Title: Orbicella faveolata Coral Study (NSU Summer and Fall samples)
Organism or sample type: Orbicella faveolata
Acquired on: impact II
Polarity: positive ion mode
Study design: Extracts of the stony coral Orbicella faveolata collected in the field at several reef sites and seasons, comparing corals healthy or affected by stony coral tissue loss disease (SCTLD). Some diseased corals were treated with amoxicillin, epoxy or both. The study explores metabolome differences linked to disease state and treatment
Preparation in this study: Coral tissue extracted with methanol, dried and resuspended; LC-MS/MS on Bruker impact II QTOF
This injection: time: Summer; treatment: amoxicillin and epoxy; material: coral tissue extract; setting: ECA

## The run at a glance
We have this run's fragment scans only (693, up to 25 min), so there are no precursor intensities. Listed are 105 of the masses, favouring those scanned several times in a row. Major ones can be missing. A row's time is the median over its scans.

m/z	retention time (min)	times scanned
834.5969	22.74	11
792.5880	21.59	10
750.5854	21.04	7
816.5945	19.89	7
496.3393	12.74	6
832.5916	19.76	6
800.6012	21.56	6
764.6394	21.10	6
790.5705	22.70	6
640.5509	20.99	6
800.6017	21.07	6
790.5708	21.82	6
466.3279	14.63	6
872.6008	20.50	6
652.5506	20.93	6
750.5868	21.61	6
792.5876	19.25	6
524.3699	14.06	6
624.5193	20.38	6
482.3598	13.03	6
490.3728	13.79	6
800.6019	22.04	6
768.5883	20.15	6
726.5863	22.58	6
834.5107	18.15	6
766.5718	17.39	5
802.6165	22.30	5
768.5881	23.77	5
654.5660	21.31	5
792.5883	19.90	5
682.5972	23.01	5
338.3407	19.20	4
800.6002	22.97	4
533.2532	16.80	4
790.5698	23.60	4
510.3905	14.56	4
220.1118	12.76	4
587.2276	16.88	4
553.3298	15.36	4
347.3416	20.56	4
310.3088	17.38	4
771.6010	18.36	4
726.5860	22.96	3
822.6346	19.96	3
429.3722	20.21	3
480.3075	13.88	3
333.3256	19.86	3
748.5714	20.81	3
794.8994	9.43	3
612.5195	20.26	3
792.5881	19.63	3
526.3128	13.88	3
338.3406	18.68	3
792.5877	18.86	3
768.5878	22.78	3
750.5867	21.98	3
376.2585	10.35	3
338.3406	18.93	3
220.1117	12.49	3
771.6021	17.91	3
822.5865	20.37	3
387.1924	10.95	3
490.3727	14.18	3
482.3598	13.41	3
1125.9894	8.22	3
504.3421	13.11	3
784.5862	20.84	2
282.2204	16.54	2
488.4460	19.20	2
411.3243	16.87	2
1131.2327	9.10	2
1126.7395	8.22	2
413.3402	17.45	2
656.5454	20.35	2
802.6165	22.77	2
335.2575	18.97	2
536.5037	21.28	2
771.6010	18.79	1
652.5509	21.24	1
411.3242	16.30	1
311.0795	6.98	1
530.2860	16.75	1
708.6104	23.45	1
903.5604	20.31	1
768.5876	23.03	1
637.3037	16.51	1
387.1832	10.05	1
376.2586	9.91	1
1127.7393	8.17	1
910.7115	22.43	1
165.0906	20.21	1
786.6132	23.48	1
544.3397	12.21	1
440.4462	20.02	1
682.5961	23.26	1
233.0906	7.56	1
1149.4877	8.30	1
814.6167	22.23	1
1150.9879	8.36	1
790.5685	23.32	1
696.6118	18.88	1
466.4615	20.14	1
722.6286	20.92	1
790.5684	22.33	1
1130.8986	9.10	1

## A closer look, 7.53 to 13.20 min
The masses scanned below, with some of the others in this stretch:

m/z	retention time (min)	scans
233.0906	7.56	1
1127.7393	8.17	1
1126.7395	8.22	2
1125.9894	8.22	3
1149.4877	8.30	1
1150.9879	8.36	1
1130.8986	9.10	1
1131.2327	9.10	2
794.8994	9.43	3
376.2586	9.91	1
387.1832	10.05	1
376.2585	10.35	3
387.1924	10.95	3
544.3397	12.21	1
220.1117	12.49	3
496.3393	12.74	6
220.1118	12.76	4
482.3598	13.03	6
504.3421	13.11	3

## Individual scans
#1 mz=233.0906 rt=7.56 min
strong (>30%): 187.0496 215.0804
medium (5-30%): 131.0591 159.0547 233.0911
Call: [M+H]+ of C12H12N2O3; best candidate, uncertain: nalidixic acid, CCn1cc(C(=O)O)c(=O)c2ccc(C)nc21. (p = 0.68).
Peaks:
- 233.0911 C12H13N2O3+ (precursor)
- 215.0804 C12H11N2O2+ loss of H2O
- 187.0496 C10H7N2O2+ loss of C2H6O
- 159.0547 C9H7N2O+ loss of C3H6O2
- 131.0591 C8H7N2+ loss of C4H6O3
Possible structures for C12H12N2O3 [M+H]+ (probability):
- 0.68 nalidixic acid, CCn1cc(C(=O)O)c(=O)c2ccc(C)nc21
- 0.05 5-(1-ethylimidazol-2-yl)-2-hydroxybenzoic acid, CCn1ccnc1-c1ccc(O)c(C(=O)O)c1
- 0.27 none of these

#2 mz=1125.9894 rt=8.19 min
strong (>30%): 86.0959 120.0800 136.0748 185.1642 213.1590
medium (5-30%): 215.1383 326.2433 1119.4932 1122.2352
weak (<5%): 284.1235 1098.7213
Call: Low-mass fragments fit 120.0800 C8H10N+, 86.0959 C5H12N+. No formula scored well. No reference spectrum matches.

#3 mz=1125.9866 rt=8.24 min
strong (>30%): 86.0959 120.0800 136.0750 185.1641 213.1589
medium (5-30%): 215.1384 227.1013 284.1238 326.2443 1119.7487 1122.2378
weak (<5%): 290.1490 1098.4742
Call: Low-mass fragments fit 120.0800 C8H10N+, 86.0959 C5H12N+. No formula scored well. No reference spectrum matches.

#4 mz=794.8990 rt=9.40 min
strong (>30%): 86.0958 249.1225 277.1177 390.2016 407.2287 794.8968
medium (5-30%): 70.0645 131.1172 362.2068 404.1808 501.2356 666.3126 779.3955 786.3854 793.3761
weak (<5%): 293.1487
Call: Low-mass fragments fit 86.0958 C5H12N+, 70.0645 C4H8N+. No formula scored well. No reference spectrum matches.

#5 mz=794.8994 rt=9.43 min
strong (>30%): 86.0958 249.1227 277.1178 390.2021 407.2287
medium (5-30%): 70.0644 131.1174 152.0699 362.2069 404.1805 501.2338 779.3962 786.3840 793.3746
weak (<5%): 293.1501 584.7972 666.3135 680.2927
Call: Low-mass fragments fit 86.0958 C5H12N+, 70.0644 C4H8N+. No formula scored well. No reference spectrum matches.

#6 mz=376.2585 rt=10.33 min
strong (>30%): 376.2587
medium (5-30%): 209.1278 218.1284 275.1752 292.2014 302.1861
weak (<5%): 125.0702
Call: [M+H]+ of C21H33N3O3; best candidate, uncertain: CC(C)(C)C(=O)Nc1cc(NC(=O)C(C)(C)C)cc(NC(=O)C(C)(C)C)c1. (p = 0.68). Likely class: Benzene and substituted derivatives.
Peaks:
- 376.2587 C21H34N3O3+ (precursor)
- 302.1861 C17H24N3O2+ loss of C4H10O
- 292.2014 C16H26N3O2+ loss of C5H8O
- 275.1752 C16H23N2O2+ loss of C5H11NO
- 218.1284 C12H16N3O+ loss of C9H18O2
- 209.1278 C11H17N2O2+ loss of C10H17NO
- 125.0702 C6H9N2O+
Possible structures for C21H33N3O3 [M+H]+ (probability):
- 0.68 CC(C)(C)C(=O)Nc1cc(NC(=O)C(C)(C)C)cc(NC(=O)C(C)(C)C)c1
- 0.32 none of these

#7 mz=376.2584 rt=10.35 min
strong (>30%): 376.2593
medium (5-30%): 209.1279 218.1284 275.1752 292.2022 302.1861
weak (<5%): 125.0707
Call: [M+H]+ of C21H33N3O3; best candidate, uncertain: CC(C)(C)C(=O)Nc1cc(NC(=O)C(C)(C)C)cc(NC(=O)C(C)(C)C)c1. (p = 0.68). Likely class: Benzene and substituted derivatives.
Peaks:
- 376.2593 C21H34N3O3+ (precursor)
- 302.1861 C17H24N3O2+ loss of C4H10O
- 275.1752 C16H23N2O2+ loss of C5H11NO
- 218.1284 C12H16N3O+ loss of C9H18O2
- 209.1279 C11H17N2O2+ loss of C10H17NO
- 125.0707 C6H9N2O+
Possible structures for C21H33N3O3 [M+H]+ (probability):
- 0.68 CC(C)(C)C(=O)Nc1cc(NC(=O)C(C)(C)C)cc(NC(=O)C(C)(C)C)c1
- 0.32 none of these

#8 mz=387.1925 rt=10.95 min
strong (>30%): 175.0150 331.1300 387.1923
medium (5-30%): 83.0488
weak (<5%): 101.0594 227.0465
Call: Best ion formula, uncertain: C21H27N2O5+. This scan alone may not settle the call.

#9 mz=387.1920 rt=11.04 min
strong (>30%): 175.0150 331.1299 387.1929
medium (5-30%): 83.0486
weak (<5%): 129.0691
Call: Best ion formula, uncertain: C21H27N2O5+. This scan alone may not settle the call.

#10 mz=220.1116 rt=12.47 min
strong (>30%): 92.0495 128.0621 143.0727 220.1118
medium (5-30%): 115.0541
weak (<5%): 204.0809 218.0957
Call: [M+H]+ of C16H13N, probably N-phenyl-2H-naphthalen-1-imine, C1=Cc2ccccc2C(=Nc2ccccc2)C1. (p = 0.72). Likely class: Naphthalenes.
Peaks:
- 220.1118 C16H14N+ (precursor)
- 204.0809 C15H10N+ loss of CH4
- 143.0727 C10H9N+•
- 128.0621 C10H8+•
- 115.0541 C9H7+ loss of C7H7N
- 92.0495 C6H6N+ loss of C10H8
Possible structures for C16H13N [M+H]+ (probability):
- 0.72 N-phenyl-2H-naphthalen-1-imine, C1=Cc2ccccc2C(=Nc2ccccc2)C1
- 0.06 N-phenyl-1H-naphthalen-2-imine, C1=Cc2ccccc2CC1=Nc1ccccc1
- 0.22 none of these

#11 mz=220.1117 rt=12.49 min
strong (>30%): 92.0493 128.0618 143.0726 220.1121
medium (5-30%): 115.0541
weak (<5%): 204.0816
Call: [M+H]+ of C16H13N, probably N-phenyl-2H-naphthalen-1-imine, C1=Cc2ccccc2C(=Nc2ccccc2)C1. (p = 0.72). Likely class: Naphthalenes.
Peaks:
- 220.1121 C16H14N+ (precursor)
- 143.0726 C10H9N+•
- 128.0618 C10H8+•
- 115.0541 C9H7+ loss of C7H7N
- 92.0493 C6H6N+ loss of C10H8
Possible structures for C16H13N [M+H]+ (probability):
- 0.72 N-phenyl-2H-naphthalen-1-imine, C1=Cc2ccccc2C(=Nc2ccccc2)C1
- 0.06 N-phenyl-1H-naphthalen-2-imine, C1=Cc2ccccc2CC1=Nc1ccccc1
- 0.22 none of these

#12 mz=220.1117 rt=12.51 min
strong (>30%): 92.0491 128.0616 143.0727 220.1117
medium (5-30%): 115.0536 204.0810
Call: [M+H]+ of C16H13N, probably N-phenyl-2H-naphthalen-1-imine, C1=Cc2ccccc2C(=Nc2ccccc2)C1. (p = 0.72). Likely class: Naphthalenes.
Peaks:
- 220.1117 C16H14N+ (precursor)
- 204.0810 C15H10N+ loss of CH4
- 143.0727 C10H9N+•
- 128.0616 C10H8+•
- 115.0536 C9H7+ loss of C7H7N
- 92.0491 C6H6N+ loss of C10H8
Possible structures for C16H13N [M+H]+ (probability):
- 0.72 N-phenyl-2H-naphthalen-1-imine, C1=Cc2ccccc2C(=Nc2ccccc2)C1
- 0.06 N-phenyl-1H-naphthalen-2-imine, C1=Cc2ccccc2CC1=Nc1ccccc1
- 0.22 none of these

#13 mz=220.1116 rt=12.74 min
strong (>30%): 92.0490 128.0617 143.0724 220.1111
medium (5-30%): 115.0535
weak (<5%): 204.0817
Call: [M+H]+ of C16H13N, probably N-phenyl-2H-naphthalen-1-imine, C1=Cc2ccccc2C(=Nc2ccccc2)C1. (p = 0.72). Likely class: Naphthalenes.
Peaks:
- 220.1111 C16H14N+ (precursor)
- 143.0724 C10H9N+•
- 128.0617 C10H8+•
- 115.0535 C9H7+ loss of C7H7N
- 92.0490 C6H6N+ loss of C10H8
Possible structures for C16H13N [M+H]+ (probability):
- 0.72 N-phenyl-2H-naphthalen-1-imine, C1=Cc2ccccc2C(=Nc2ccccc2)C1
- 0.06 N-phenyl-1H-naphthalen-2-imine, C1=Cc2ccccc2CC1=Nc1ccccc1
- 0.22 none of these

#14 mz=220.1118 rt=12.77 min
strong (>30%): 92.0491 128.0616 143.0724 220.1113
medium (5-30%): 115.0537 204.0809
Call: [M+H]+ of C16H13N, probably N-phenyl-2H-naphthalen-1-imine, C1=Cc2ccccc2C(=Nc2ccccc2)C1. (p = 0.72). Likely class: Naphthalenes.
Peaks:
- 220.1113 C16H14N+ (precursor)
- 204.0809 C15H10N+ loss of CH4
- 143.0724 C10H9N+•
- 128.0616 C10H8+•
- 115.0537 C9H7+ loss of C7H7N
- 92.0491 C6H6N+ loss of C10H8
Possible structures for C16H13N [M+H]+ (probability):
- 0.72 N-phenyl-2H-naphthalen-1-imine, C1=Cc2ccccc2C(=Nc2ccccc2)C1
- 0.06 N-phenyl-1H-naphthalen-2-imine, C1=Cc2ccccc2CC1=Nc1ccccc1
- 0.22 none of these

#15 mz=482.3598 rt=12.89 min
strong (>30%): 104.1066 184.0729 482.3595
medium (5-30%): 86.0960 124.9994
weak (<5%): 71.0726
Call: Likely the lipid LPC O-16:0 (C24H52NO6P, [M+H]+). (p = 0.84).
Peaks:
- 482.3595 C24H53NO6P+ (precursor)
- 124.9994 C2H6O4P+
- 104.1066 C5H14NO+
- 86.0960 C5H12N+

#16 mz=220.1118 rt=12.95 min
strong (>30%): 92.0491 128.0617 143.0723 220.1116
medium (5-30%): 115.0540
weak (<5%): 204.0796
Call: [M+H]+ of C16H13N, probably N-phenyl-2H-naphthalen-1-imine, C1=Cc2ccccc2C(=Nc2ccccc2)C1. (p = 0.72). Likely class: Naphthalenes.
Peaks:
- 220.1116 C16H14N+ (precursor)
- 204.0796 C15H10N+ loss of CH4
- 143.0723 C10H9N+•
- 128.0617 C10H8+•
- 115.0540 C9H7+ loss of C7H7N
- 92.0491 C6H6N+ loss of C10H8
Possible structures for C16H13N [M+H]+ (probability):
- 0.72 N-phenyl-2H-naphthalen-1-imine, C1=Cc2ccccc2C(=Nc2ccccc2)C1
- 0.06 N-phenyl-1H-naphthalen-2-imine, C1=Cc2ccccc2CC1=Nc1ccccc1
- 0.22 none of these

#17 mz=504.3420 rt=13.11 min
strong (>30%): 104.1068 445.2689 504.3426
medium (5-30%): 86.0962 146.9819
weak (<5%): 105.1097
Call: This mass peaks at the same time as that of scan 15, and together they fit one molecule, C24H52NO6P, as [M+H]+ there and [M+Na]+ here. Tentatively the lipid LPC O-16:0 (C24H52NO6P, [M+Na]+). (p = 0.64).
Peaks:
- 504.3426 C24H52NNaO6P+ (precursor)
- 445.2689 C21H43NaO6P+ loss of C3H9N
- 146.9819 C2H5NaO4P+
- 104.1068 C5H14NO+
- 86.0962 C5H12N+

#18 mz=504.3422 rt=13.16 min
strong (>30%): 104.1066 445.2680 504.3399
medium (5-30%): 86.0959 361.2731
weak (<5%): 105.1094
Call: This mass peaks at the same time as that of scan 15, and together they fit one molecule, C24H52NO6P, as [M+H]+ there and [M+Na]+ here. Tentatively the lipid LPC O-16:0 (C24H52NO6P, [M+Na]+). (p = 0.58).
Peaks:
- 504.3399 C24H52NNaO6P+ (precursor)
- 445.2680 C21H43NaO6P+ loss of C3H9N
- 361.2731 C23H37O3+
- 104.1066 C5H14NO+
- 86.0959 C5H12N+

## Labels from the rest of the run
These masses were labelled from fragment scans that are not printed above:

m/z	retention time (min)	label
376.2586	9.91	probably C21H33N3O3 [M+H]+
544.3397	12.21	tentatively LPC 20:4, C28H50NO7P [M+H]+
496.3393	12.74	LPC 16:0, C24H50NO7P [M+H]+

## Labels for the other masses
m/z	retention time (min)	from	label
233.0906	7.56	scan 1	tentatively nalidixic acid, C12H12N2O3 [M+H]+
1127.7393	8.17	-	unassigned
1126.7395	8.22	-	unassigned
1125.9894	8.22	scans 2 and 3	unassigned
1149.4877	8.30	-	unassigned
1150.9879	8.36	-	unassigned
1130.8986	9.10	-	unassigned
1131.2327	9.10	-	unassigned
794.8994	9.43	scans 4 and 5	unassigned
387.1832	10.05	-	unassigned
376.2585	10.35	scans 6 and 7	tentatively CC(C)(C)C(=O)Nc1cc(NC(=O)C(C)(C)C)cc(NC(=O)C(C)(C)C)c1, C21H33N3O3 [M+H]+, usually a lab contaminant
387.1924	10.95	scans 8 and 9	tentatively C21H27N2O5+
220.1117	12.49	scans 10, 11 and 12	likely N-phenyl-2H-naphthalen-1-imine, C16H13N [M+H]+
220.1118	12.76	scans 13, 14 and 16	likely N-phenyl-2H-naphthalen-1-imine, C16H13N [M+H]+
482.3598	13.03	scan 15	likely LPC O-16:0, C24H52NO6P [M+H]+
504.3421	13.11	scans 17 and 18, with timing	probably [M+Na]+ of the molecule that gives 482.3598 (likely LPC O-16:0)

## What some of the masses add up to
- At 13.03 min, 2 masses probably come from one molecule, likely LPC O-16:0 (C24H52NO6P): 482.3598 [M+H]+ and 504.3421 [M+Na]+.